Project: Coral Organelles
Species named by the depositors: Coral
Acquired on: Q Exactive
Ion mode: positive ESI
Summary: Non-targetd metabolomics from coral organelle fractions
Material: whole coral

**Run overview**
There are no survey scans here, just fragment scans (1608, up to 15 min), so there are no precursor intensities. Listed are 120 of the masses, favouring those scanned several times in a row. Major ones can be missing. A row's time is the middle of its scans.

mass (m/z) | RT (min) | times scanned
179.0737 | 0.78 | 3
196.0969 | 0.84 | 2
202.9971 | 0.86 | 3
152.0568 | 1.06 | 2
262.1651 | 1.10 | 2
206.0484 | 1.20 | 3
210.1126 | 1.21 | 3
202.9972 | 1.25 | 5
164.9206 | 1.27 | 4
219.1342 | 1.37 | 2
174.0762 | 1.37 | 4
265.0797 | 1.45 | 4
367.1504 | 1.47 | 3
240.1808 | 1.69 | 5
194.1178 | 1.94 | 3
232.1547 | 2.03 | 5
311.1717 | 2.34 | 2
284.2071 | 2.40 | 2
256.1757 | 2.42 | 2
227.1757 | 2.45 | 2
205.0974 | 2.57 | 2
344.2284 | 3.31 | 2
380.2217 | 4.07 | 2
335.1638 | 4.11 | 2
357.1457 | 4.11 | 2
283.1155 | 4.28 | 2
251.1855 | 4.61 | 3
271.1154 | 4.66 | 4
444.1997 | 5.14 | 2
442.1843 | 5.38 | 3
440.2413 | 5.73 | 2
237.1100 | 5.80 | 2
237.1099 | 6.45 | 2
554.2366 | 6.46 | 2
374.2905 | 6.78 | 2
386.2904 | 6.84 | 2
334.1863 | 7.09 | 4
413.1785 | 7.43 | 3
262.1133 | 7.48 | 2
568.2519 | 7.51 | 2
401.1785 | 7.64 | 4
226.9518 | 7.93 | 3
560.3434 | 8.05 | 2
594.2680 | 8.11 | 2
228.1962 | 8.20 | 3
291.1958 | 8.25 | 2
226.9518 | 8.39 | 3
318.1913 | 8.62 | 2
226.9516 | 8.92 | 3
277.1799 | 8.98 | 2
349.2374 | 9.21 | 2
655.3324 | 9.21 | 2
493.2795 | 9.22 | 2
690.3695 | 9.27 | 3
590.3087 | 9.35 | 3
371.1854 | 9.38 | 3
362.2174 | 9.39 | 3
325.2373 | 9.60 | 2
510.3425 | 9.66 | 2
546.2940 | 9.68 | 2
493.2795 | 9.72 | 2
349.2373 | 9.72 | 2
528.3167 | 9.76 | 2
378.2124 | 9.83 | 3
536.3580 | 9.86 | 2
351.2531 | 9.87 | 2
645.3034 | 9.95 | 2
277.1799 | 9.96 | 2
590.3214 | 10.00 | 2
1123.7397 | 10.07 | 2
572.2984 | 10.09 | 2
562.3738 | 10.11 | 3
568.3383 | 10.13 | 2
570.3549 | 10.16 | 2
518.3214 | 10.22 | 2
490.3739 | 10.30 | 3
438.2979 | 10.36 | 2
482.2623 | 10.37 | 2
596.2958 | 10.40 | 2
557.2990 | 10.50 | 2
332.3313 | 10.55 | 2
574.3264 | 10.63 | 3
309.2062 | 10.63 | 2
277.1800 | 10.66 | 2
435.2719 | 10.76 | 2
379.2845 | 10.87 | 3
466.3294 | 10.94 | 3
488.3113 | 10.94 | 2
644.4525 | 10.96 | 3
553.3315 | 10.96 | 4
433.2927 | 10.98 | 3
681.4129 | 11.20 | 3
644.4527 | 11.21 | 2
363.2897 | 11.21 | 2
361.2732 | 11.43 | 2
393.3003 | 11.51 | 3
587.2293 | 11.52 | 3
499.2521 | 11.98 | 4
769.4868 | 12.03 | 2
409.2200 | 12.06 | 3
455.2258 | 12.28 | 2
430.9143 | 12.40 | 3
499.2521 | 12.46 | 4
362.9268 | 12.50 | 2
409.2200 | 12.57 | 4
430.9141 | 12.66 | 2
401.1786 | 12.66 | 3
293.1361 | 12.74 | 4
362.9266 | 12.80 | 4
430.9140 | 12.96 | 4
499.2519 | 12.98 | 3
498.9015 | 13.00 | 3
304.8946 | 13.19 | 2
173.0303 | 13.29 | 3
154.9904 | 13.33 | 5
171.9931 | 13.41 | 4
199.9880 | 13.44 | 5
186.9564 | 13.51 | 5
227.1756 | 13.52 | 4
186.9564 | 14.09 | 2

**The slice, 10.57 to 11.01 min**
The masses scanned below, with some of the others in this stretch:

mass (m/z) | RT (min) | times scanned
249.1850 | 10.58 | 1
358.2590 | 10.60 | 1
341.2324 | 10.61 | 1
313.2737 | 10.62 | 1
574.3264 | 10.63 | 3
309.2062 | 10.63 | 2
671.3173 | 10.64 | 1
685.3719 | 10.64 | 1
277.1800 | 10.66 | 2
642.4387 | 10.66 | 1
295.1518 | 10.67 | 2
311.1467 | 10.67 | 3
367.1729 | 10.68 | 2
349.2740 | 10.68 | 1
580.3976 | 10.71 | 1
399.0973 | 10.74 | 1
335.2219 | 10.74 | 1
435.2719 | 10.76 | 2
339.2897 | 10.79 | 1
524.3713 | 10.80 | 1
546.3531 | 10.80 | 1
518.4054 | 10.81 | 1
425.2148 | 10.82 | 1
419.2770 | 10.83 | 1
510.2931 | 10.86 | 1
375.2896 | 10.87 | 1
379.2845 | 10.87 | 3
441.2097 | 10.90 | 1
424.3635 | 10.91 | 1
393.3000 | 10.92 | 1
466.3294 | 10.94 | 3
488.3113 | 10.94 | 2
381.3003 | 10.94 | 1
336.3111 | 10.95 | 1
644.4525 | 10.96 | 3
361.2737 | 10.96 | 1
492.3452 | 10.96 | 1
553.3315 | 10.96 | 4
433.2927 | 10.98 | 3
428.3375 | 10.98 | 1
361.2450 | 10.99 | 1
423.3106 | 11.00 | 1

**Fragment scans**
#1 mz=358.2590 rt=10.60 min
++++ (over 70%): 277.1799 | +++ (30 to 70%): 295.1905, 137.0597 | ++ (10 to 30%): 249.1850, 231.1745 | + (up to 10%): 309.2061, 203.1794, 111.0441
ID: Tentatively COC(=O)CCCCCCCCCCC1(OC)OC(=O)C(C)=C1C or a related isomer (C19H32O5, [M+NH4]+).
Annotated peaks: 111.0441 C6H7O2+; 137.0597 C8H9O2+; 231.1745 C16H23O+; 249.1850 C16H25O2+; 277.1799 C17H25O3+; 295.1905 C17H27O4+; 309.2061 C18H29O4+

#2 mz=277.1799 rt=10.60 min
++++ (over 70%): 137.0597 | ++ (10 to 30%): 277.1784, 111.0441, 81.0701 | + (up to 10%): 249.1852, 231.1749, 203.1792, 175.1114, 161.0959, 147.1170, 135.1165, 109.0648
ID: Composition C17H25O3+; not identified further.
Annotated peaks: 81.0701 C6H9+; 109.0648 C7H9O+; 111.0441 C6H7O2+; 135.1165 C10H15+; 137.0597 C8H9O2+; 147.1170 C11H15+; 161.0959 C11H13O+; 175.1114 C12H15O+; 203.1792 C15H23+ loss of C2H2O3; 231.1749 C16H23O+ loss of CH2O2; 249.1852 C16H25O2+ loss of CO; 277.1784 C17H25O3+ (precursor)

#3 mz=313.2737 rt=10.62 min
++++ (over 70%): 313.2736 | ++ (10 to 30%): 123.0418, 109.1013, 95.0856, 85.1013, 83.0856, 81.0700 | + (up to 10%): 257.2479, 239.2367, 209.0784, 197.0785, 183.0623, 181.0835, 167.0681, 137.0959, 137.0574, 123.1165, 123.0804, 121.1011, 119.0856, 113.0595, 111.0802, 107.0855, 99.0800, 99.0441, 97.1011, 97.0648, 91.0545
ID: Tentatively the lipid MG 16:0 (C19H38O4, [M+H-H2O]+).
Annotated peaks: 81.0700 C6H9+; 83.0856 C6H11+; 85.1013 C6H13+; 91.0545 C7H7+; 95.0856 C7H11+; 97.0648 C6H9O+; 97.1011 C7H13+; 99.0441 C5H7O2+; 99.0800 C6H11O+; 107.0855 C8H11+; 109.1013 C8H13+; 111.0802 C7H11O+; 113.0595 C6H9O2+; 119.0856 C9H11+; 121.1011 C9H13+; 123.0804 C8H11O+; 123.1165 C9H15+; 137.0959 C9H13O+; 239.2367 C16H31O+ loss of C3H6O2; 257.2479 C16H33O2+ loss of C3H4O; 313.2736 C19H37O3+ (precursor)

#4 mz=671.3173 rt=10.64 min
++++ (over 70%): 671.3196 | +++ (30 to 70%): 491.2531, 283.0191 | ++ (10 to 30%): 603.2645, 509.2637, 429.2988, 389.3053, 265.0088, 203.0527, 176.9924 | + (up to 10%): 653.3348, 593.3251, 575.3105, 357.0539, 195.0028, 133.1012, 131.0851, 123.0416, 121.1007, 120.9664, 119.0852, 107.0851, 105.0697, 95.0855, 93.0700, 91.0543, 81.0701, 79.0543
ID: Precursor loses C6H10O5 to 509.2637, C6H12O6 to 491.2531. By mass alone: 133.1012 C10H13+, 121.1007 C9H13+, 119.0852 C9H11+, 107.0851 C8H11+, 105.0697 C8H9+, 95.0855 C7H11+, 93.0700 C7H9+, 91.0543 C7H7+, 81.0701 C6H9+, 79.0543 C6H7+.

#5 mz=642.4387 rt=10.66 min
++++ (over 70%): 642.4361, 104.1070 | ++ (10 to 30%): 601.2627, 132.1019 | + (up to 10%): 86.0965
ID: Best ion formula, uncertain: C38H60NO7+.
Annotated peaks: 86.0965 C5H12N+; 104.1070 C5H14NO+; 132.1019 C6H14NO2+; 642.4361 C38H60NO7+ (precursor)
Candidates for C38H59NO7 [M+H]+, with the chance of each: CCC=CCC=CCC=CCC=CCC=CCC=CCC=CCC=CCCC(=O)OCC(O)COC(OCC[N+](C)(C)C)C(=O)[O-] (in silico) (14%); other (86%)

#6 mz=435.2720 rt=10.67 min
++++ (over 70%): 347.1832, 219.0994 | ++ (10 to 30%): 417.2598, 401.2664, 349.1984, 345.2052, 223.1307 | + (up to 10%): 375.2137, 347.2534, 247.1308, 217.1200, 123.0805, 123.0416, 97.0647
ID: Best ion formula, uncertain: C23H40NaO6+.
Annotated peaks: 97.0647 C6H9O+; 123.0416 C5H8NaO2+; 123.0805 C8H11O+; 217.1200 C12H18NaO2+; 219.0994 C11H16NaO3+; 223.1307 C11H20NaO3+; 247.1308 C13H20NaO3+; 347.1832 C18H28NaO5+ loss of C5H12O; 349.1984 C18H30NaO5+ loss of C5H10O; 375.2137 C20H32NaO5+ loss of C3H8O; 417.2598 C23H38NaO5+ loss of H2O

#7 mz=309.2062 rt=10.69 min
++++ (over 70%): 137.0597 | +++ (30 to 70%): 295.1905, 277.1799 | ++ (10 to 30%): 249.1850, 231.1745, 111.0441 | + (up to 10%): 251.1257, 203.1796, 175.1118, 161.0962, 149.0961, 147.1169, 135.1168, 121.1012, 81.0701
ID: Ion C18H29O4+, likely [M+H]+ of C18H28O4; structure open.
Annotated peaks: 81.0701 C6H9+; 111.0441 C6H7O2+; 121.1012 C9H13+; 135.1168 C10H15+; 137.0597 C8H9O2+; 147.1169 C11H15+; 149.0961 C10H13O+; 161.0962 C11H13O+; 175.1118 C12H15O+; 203.1796 C15H23+; 231.1745 C16H23O+ loss of C2H6O3; 249.1850 C16H25O2+ loss of C2H4O2; 277.1799 C17H25O3+ loss of CH4O; 295.1905 C17H27O4+ loss of CH2

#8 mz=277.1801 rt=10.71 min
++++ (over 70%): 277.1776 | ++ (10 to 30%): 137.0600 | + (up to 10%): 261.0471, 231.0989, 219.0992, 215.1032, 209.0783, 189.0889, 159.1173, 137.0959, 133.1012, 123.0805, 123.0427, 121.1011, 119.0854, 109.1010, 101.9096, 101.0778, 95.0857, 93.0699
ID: By mass alone: 159.1173 C12H15+, 137.0959 C9H13O+, 137.0600 C8H9O2+, 133.1012 C10H13+, 123.0805 C8H11O+, 121.1011 C9H13+, 119.0854 C9H11+, 109.1010 C8H13+, 95.0857 C7H11+, 93.0699 C7H9+.

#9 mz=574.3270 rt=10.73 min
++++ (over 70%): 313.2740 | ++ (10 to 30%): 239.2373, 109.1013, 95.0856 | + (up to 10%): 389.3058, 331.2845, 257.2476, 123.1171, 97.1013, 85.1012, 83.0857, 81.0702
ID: Tentatively the lipid SQMG 16:0 (C25H48O11S, [M+NH4]+).
Annotated peaks: 81.0702 C6H9+; 83.0857 C6H11+; 85.1012 C6H13+; 95.0856 C7H11+; 97.1013 C7H13+; 109.1013 C8H13+; 123.1171 C9H15+; 239.2373 C16H31O+; 257.2476 C16H33O2+; 313.2740 C19H37O3+; 331.2845 C19H39O4+

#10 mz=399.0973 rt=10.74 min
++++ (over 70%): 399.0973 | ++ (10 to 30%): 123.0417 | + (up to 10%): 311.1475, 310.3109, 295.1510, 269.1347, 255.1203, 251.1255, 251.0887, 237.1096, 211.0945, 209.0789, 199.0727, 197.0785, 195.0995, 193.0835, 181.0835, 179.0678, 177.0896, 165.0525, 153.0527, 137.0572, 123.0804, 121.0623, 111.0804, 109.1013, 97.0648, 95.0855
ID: By mass alone: 123.0804 C8H11O+, 111.0804 C7H11O+, 109.1013 C8H13+, 97.0648 C6H9O+, 95.0855 C7H11+. Formula candidates: C20H19ClF3O3+, score 0.18.

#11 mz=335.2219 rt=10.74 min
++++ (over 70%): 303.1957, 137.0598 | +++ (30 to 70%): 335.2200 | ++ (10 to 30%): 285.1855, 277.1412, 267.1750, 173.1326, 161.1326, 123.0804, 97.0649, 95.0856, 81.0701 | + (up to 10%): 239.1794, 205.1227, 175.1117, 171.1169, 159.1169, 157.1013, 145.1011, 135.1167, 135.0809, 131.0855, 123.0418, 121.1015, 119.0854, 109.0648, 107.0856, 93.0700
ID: Ion C20H31O4+, likely [M+H]+ of C20H30O4; structure open.
Annotated peaks: 81.0701 C6H9+; 93.0700 C7H9+; 95.0856 C7H11+; 97.0649 C6H9O+; 107.0856 C8H11+; 109.0648 C7H9O+; 119.0854 C9H11+; 121.1015 C9H13+; 123.0804 C8H11O+; 131.0855 C10H11+; 135.0809 C9H11O+; 135.1167 C10H15+; 137.0598 C8H9O2+; 145.1011 C11H13+; 157.1013 C12H13+; 159.1169 C12H15+; 161.1326 C12H17+; 171.1169 C13H15+; 173.1326 C13H17+; 175.1117 C12H15O+; 205.1227 C13H17O2+; 239.1794 C18H23+; 267.1750 C19H23O+; 285.1855 C19H25O2+; 303.1957 C19H27O3+ loss of CH4O; 335.2200 C20H31O4+ (precursor)

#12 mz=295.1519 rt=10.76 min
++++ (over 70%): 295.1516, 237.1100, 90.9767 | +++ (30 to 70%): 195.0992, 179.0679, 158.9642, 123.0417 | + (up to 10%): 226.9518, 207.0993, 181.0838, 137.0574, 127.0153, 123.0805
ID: Best ion formula, uncertain: C14H24NaO5+.
Annotated peaks: 123.0417 C5H8NaO2+; 123.0805 C8H11O+; 137.0574 C6H10NaO2+; 179.0679 C8H12NaO3+; 181.0838 C8H14NaO3+; 195.0992 C9H16NaO3+; 207.0993 C10H16NaO3+ loss of C4H8O2; 237.1100 C11H18NaO4+ loss of C3H6O; 295.1516 C14H24NaO5+ (precursor)

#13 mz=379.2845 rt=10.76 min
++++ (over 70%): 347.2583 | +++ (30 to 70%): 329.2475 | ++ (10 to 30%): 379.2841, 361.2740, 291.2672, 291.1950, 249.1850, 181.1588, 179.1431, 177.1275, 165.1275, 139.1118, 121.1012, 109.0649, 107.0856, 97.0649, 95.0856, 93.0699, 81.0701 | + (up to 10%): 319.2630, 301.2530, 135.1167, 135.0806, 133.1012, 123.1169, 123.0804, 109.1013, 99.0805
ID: Composition C23H39O4+; not identified further.
Annotated peaks: 81.0701 C6H9+; 93.0699 C7H9+; 95.0856 C7H11+; 97.0649 C6H9O+; 99.0805 C6H11O+; 107.0856 C8H11+; 109.0649 C7H9O+; 109.1013 C8H13+; 121.1012 C9H13+; 123.0804 C8H11O+; 123.1169 C9H15+; 133.1012 C10H13+; 135.0806 C9H11O+; 135.1167 C10H15+; 139.1118 C9H15O+; 165.1275 C11H17O+; 177.1275 C12H17O+; 179.1431 C12H19O+; 181.1588 C12H21O+; 249.1850 C16H25O2+; 291.1950 C18H27O3+ loss of C5H12O; 301.2530 C21H33O+ loss of C2H6O3; 319.2630 C21H35O2+ loss of C2H4O2; 329.2475 C22H33O2+; 347.2583 C22H35O3+ loss of CH4O; 361.2740 C23H37O3+ loss of H2O; 379.2841 C23H39O4+ (precursor)

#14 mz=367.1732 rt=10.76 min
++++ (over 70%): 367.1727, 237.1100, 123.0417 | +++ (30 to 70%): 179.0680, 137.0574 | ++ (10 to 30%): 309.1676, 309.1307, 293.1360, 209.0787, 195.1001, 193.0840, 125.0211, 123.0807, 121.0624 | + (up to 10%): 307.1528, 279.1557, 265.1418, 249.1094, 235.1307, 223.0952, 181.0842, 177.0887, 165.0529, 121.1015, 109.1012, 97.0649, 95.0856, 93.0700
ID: Ion C17H28NaO7+, likely [M+Na]+ of C17H28O7; structure open.
Annotated peaks: 93.0700 C7H9+; 95.0856 C7H11+; 97.0649 C6H9O+; 109.1012 C8H13+; 121.0624 C6H10NaO+; 121.1015 C9H13+; 123.0417 C5H8NaO2+; 123.0807 C8H11O+; 125.0211 C4H6NaO3+; 137.0574 C6H10NaO2+; 165.0529 C7H10NaO3+; 177.0887 C9H14NaO2+; 179.0680 C8H12NaO3+; 181.0842 C8H14NaO3+; 193.0840 C9H14NaO3+; 195.1001 C9H16NaO3+; 209.0787 C9H14NaO4+; 235.1307 C12H20NaO3+; 237.1100 C11H18NaO4+; 249.1094 C12H18NaO4+; 265.1418 C13H22NaO4+; 293.1360 C14H22NaO5+ loss of C3H6O2; 307.1528 C15H24NaO5+ loss of C2H4O2; 309.1307 C14H22NaO6+ loss of C3H6O; 309.1676 C15H26NaO5+ loss of C2H2O2; 367.1727 C17H28NaO7+ (precursor)

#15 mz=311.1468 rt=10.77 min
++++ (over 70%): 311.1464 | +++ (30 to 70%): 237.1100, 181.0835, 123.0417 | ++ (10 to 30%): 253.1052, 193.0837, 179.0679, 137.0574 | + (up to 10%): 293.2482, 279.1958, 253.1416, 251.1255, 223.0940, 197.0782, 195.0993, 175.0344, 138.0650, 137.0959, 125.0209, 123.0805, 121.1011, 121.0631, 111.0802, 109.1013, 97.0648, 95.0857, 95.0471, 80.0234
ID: Ion C14H24NaO6+, likely [M+Na]+ of C14H24O6; structure open.
Annotated peaks: 95.0471 C4H8NaO+; 95.0857 C7H11+; 97.0648 C6H9O+; 109.1013 C8H13+; 111.0802 C7H11O+; 121.0631 C6H10NaO+; 121.1011 C9H13+; 123.0417 C5H8NaO2+; 123.0805 C8H11O+; 125.0209 C4H6NaO3+; 137.0574 C6H10NaO2+; 137.0959 C9H13O+; 179.0679 C8H12NaO3+; 181.0835 C8H14NaO3+; 193.0837 C9H14NaO3+; 195.0993 C9H16NaO3+; 197.0782 C8H14NaO4+; 223.0940 C10H16NaO4+ loss of C4H8O2; 237.1100 C11H18NaO4+ loss of C3H6O2; 251.1255 C12H20NaO4+ loss of C2H4O2; 253.1052 C11H18NaO5+ loss of C3H6O; 253.1416 C12H22NaO4+ loss of C2H2O2; 311.1464 C14H24NaO6+ (precursor)

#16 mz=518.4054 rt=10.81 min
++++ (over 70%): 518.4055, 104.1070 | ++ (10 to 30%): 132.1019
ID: Tentatively LDGCC 18:0, CCCCCCCCCCCCCCCCCC(=O)OCC(O)COC(OCC[N+](C)(C)C)C(=O)[O-] or a related isomer (C28H55NO7, [M+H]+).
Annotated peaks: 104.1070 C5H14NO+; 132.1019 C6H14NO2+; 518.4055 C28H56NO7+ (precursor)

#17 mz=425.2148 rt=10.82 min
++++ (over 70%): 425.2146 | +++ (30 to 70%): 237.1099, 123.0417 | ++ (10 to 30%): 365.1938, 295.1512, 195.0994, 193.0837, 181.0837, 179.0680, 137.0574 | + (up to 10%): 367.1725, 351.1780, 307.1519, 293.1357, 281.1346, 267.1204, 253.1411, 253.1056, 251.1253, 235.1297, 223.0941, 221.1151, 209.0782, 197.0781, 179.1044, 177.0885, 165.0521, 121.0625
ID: Ion C20H34NaO8+, likely [M+Na]+ of C20H34O8; structure open.
Annotated peaks: 121.0625 C6H10NaO+; 123.0417 C5H8NaO2+; 137.0574 C6H10NaO2+; 165.0521 C7H10NaO3+; 177.0885 C9H14NaO2+; 179.0680 C8H12NaO3+; 179.1044 C9H16NaO2+; 181.0837 C8H14NaO3+; 193.0837 C9H14NaO3+; 195.0994 C9H16NaO3+; 197.0781 C8H14NaO4+; 209.0782 C9H14NaO4+; 221.1151 C11H18NaO3+; 223.0941 C10H16NaO4+; 235.1297 C12H20NaO3+; 237.1099 C11H18NaO4+; 251.1253 C12H20NaO4+; 253.1056 C11H18NaO5+; 253.1411 C12H22NaO4+; 267.1204 C12H20NaO5+; 293.1357 C14H22NaO5+; 295.1512 C14H24NaO5+; 307.1519 C15H24NaO5+; 351.1780 C17H28NaO6+ loss of C3H6O2; 365.1938 C18H30NaO6+ loss of C2H4O2; 367.1725 C17H28NaO7+ loss of C3H6O; 425.2146 C20H34NaO8+ (precursor)

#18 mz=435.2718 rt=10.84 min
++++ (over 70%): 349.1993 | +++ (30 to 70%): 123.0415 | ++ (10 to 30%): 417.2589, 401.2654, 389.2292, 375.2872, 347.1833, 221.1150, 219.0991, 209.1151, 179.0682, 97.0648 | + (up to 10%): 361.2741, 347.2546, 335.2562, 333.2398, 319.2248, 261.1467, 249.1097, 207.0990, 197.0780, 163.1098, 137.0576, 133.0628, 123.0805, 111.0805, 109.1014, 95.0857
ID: Ion C23H40NaO6+, likely [M+Na]+ of C23H40O6; structure open. This scan alone may not settle the call.
Annotated peaks: 95.0857 C7H11+; 97.0648 C6H9O+; 109.1014 C8H13+; 111.0805 C7H11O+; 123.0415 C5H8NaO2+; 123.0805 C8H11O+; 133.0628 C7H10NaO+; 137.0576 C6H10NaO2+; 163.1098 C9H16NaO+; 179.0682 C8H12NaO3+; 197.0780 C8H14NaO4+; 207.0990 C10H16NaO3+; 209.1151 C10H18NaO3+; 219.0991 C11H16NaO3+; 221.1150 C11H18NaO3+; 249.1097 C12H18NaO4+; 261.1467 C14H22NaO3+; 319.2248 C18H32NaO3+; 333.2398 C19H34NaO3+; 335.2562 C19H36NaO3+; 347.1833 C18H28NaO5+ loss of C5H12O; 347.2546 C20H36NaO3+ loss of C3H4O3; 349.1993 C18H30NaO5+ loss of C5H10O; 361.2741 C23H37O3+; 389.2292 C21H34NaO5+ loss of C2H6O

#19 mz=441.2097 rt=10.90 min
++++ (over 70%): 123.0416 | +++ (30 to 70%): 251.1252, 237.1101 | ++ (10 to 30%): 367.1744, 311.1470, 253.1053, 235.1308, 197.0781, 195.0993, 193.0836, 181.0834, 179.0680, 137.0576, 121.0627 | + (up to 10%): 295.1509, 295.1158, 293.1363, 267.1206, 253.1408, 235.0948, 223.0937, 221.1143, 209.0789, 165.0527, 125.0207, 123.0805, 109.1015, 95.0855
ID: Ion C20H34NaO9+, likely [M+Na]+ of C20H34O9; structure open.
Annotated peaks: 95.0855 C7H11+; 109.1015 C8H13+; 121.0627 C6H10NaO+; 123.0416 C5H8NaO2+; 123.0805 C8H11O+; 125.0207 C4H6NaO3+; 137.0576 C6H10NaO2+; 165.0527 C7H10NaO3+; 179.0680 C8H12NaO3+; 181.0834 C8H14NaO3+; 193.0836 C9H14NaO3+; 195.0993 C9H16NaO3+; 197.0781 C8H14NaO4+; 209.0789 C9H14NaO4+; 221.1143 C11H18NaO3+; 223.0937 C10H16NaO4+; 235.0948 C11H16NaO4+; 235.1308 C12H20NaO3+; 237.1101 C11H18NaO4+; 251.1252 C12H20NaO4+; 253.1053 C11H18NaO5+; 253.1408 C12H22NaO4+; 267.1206 C12H20NaO5+; 293.1363 C14H22NaO5+; 295.1158 C13H20NaO6+; 295.1509 C14H24NaO5+; 311.1470 C14H24NaO6+

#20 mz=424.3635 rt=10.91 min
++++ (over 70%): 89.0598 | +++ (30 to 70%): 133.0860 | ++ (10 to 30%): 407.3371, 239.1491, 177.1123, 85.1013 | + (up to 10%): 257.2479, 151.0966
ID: [M+NH4]+ of C22H46O6; probably Laureth-5, CCCCCCCCCCCCOCCOCCOCCOCCOCCO or a near isomer.
Annotated peaks: 85.1013 C6H13+; 151.0966 C6H15O4+; 239.1491 C10H23O6+; 407.3371 C22H47O6+ loss of NH3

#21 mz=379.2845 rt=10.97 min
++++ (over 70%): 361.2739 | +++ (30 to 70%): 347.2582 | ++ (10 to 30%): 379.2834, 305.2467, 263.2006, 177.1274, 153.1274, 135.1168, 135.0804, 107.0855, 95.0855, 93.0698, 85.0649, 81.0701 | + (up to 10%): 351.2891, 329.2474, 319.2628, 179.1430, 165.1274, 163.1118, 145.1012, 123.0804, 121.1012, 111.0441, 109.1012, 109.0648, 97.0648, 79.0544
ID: Composition C23H39O4+; not identified further.
Annotated peaks: 79.0544 C6H7+; 81.0701 C6H9+; 85.0649 C5H9O+; 93.0698 C7H9+; 95.0855 C7H11+; 97.0648 C6H9O+; 107.0855 C8H11+; 109.0648 C7H9O+; 109.1012 C8H13+; 111.0441 C6H7O2+; 121.1012 C9H13+; 123.0804 C8H11O+; 135.0804 C9H11O+; 135.1168 C10H15+; 145.1012 C11H13+; 153.1274 C10H17O+; 163.1118 C11H15O+; 165.1274 C11H17O+; 177.1274 C12H17O+; 179.1430 C12H19O+; 263.2006 C17H27O2+; 305.2467 C20H33O2+ loss of C3H6O2; 319.2628 C21H35O2+ loss of C2H4O2; 329.2474 C22H33O2+; 347.2582 C22H35O3+ loss of CH4O; 351.2891 C22H39O3+ loss of CO; 361.2739 C23H37O3+ loss of H2O; 379.2834 C23H39O4+ (precursor)

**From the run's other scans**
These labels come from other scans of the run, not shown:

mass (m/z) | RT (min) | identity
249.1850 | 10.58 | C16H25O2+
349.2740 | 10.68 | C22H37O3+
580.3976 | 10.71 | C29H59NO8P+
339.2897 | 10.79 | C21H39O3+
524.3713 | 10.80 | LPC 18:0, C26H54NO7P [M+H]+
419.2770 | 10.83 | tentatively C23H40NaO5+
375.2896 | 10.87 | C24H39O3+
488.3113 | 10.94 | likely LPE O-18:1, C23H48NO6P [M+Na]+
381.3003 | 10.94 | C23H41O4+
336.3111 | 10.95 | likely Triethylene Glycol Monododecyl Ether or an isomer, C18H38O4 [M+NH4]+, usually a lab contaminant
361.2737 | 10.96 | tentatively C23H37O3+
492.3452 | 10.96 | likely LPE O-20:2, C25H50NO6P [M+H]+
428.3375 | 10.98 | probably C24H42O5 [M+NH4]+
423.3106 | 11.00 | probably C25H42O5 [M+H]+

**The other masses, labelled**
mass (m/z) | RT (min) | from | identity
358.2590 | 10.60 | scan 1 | tentatively COC(=O)CCCCCCCCCCC1(OC)OC(=O)C(C)=C1C or an isomer, C19H32O5 [M+NH4]+
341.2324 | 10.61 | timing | probably [M+H]+ of the molecule that gives 358.2590 (tentatively COC(=O)CCCCCCCCCCC1(OC)OC(=O)C(C)=C1C or an isomer)
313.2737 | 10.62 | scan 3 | tentatively MG 16:0, C19H38O4 [M+H-H2O]+
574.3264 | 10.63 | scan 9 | tentatively SQMG 16:0, C25H48O11S [M+NH4]+
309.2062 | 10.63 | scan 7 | probably C18H28O4 [M+H]+
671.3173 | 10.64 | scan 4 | unknown
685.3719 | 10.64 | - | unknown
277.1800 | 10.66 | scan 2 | C17H25O3+
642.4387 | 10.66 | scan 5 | tentatively C38H60NO7+
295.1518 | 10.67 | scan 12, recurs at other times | tentatively C14H24NaO5+ (perhaps background, or a peak's tail)
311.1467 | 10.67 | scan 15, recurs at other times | probably C14H24O6 [M+Na]+ (perhaps background, or a peak's tail)
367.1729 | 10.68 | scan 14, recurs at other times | probably C17H28O7 [M+Na]+ (perhaps background, or a peak's tail)
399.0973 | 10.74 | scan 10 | unknown
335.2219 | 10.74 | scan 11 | probably C20H30O4 [M+H]+
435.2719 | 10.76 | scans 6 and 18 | probably C23H40O6 [M+Na]+
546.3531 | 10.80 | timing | probably [M+Na]+ of the molecule that gives 524.3713 (LPC 18:0)
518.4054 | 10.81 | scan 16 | tentatively LDGCC 18:0 or an isomer, C28H55NO7 [M+H]+
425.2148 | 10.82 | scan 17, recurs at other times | probably C20H34O8 [M+Na]+ (perhaps background, or a peak's tail)
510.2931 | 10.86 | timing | probably [M+2Na-H]+ of the molecule that gives 488.3113 (likely LPE O-18:1)
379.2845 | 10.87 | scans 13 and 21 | C23H39O4+
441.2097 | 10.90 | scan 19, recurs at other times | probably C20H34O9 [M+Na]+ (perhaps background, or a peak's tail)
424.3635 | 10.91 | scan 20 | likely Laureth-5 or an isomer, C22H46O6 [M+NH4]+, usually a lab contaminant
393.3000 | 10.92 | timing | probably [M+H-H2O]+ of the molecule that gives 428.3375 (C24H42O5)
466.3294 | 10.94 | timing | probably [M+H]+ of the molecule that gives 488.3113 (likely LPE O-18:1)
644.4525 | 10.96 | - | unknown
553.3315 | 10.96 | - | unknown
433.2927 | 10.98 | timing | probably [M+Na]+ of the molecule that gives 428.3375 (C24H42O5)
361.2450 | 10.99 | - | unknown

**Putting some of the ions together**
- At 10.60 min, 2 masses probably come from one molecule, tentatively COC(=O)CCCCCCCCCCC1(OC)OC(=O)C(C)=C1C or an isomer (C19H32O5): 358.2590 [M+NH4]+ and 341.2324 [M+H]+.
- At 10.80 min, 2 masses probably come from one molecule, LPC 18:0 (C26H54NO7P): 524.3713 [M+H]+ and 546.3531 [M+Na]+.
- At 10.94 min, 3 masses probably come from one molecule, likely LPE O-18:1 (C23H48NO6P): 488.3113 [M+Na]+, 466.3294 [M+H]+ and 510.2931 [M+2Na-H]+.
- At 10.98 min, 3 masses probably come from one molecule, C24H42O5: 428.3375 [M+NH4]+, 433.2927 [M+Na]+ and 393.3000 [M+H-H2O]+.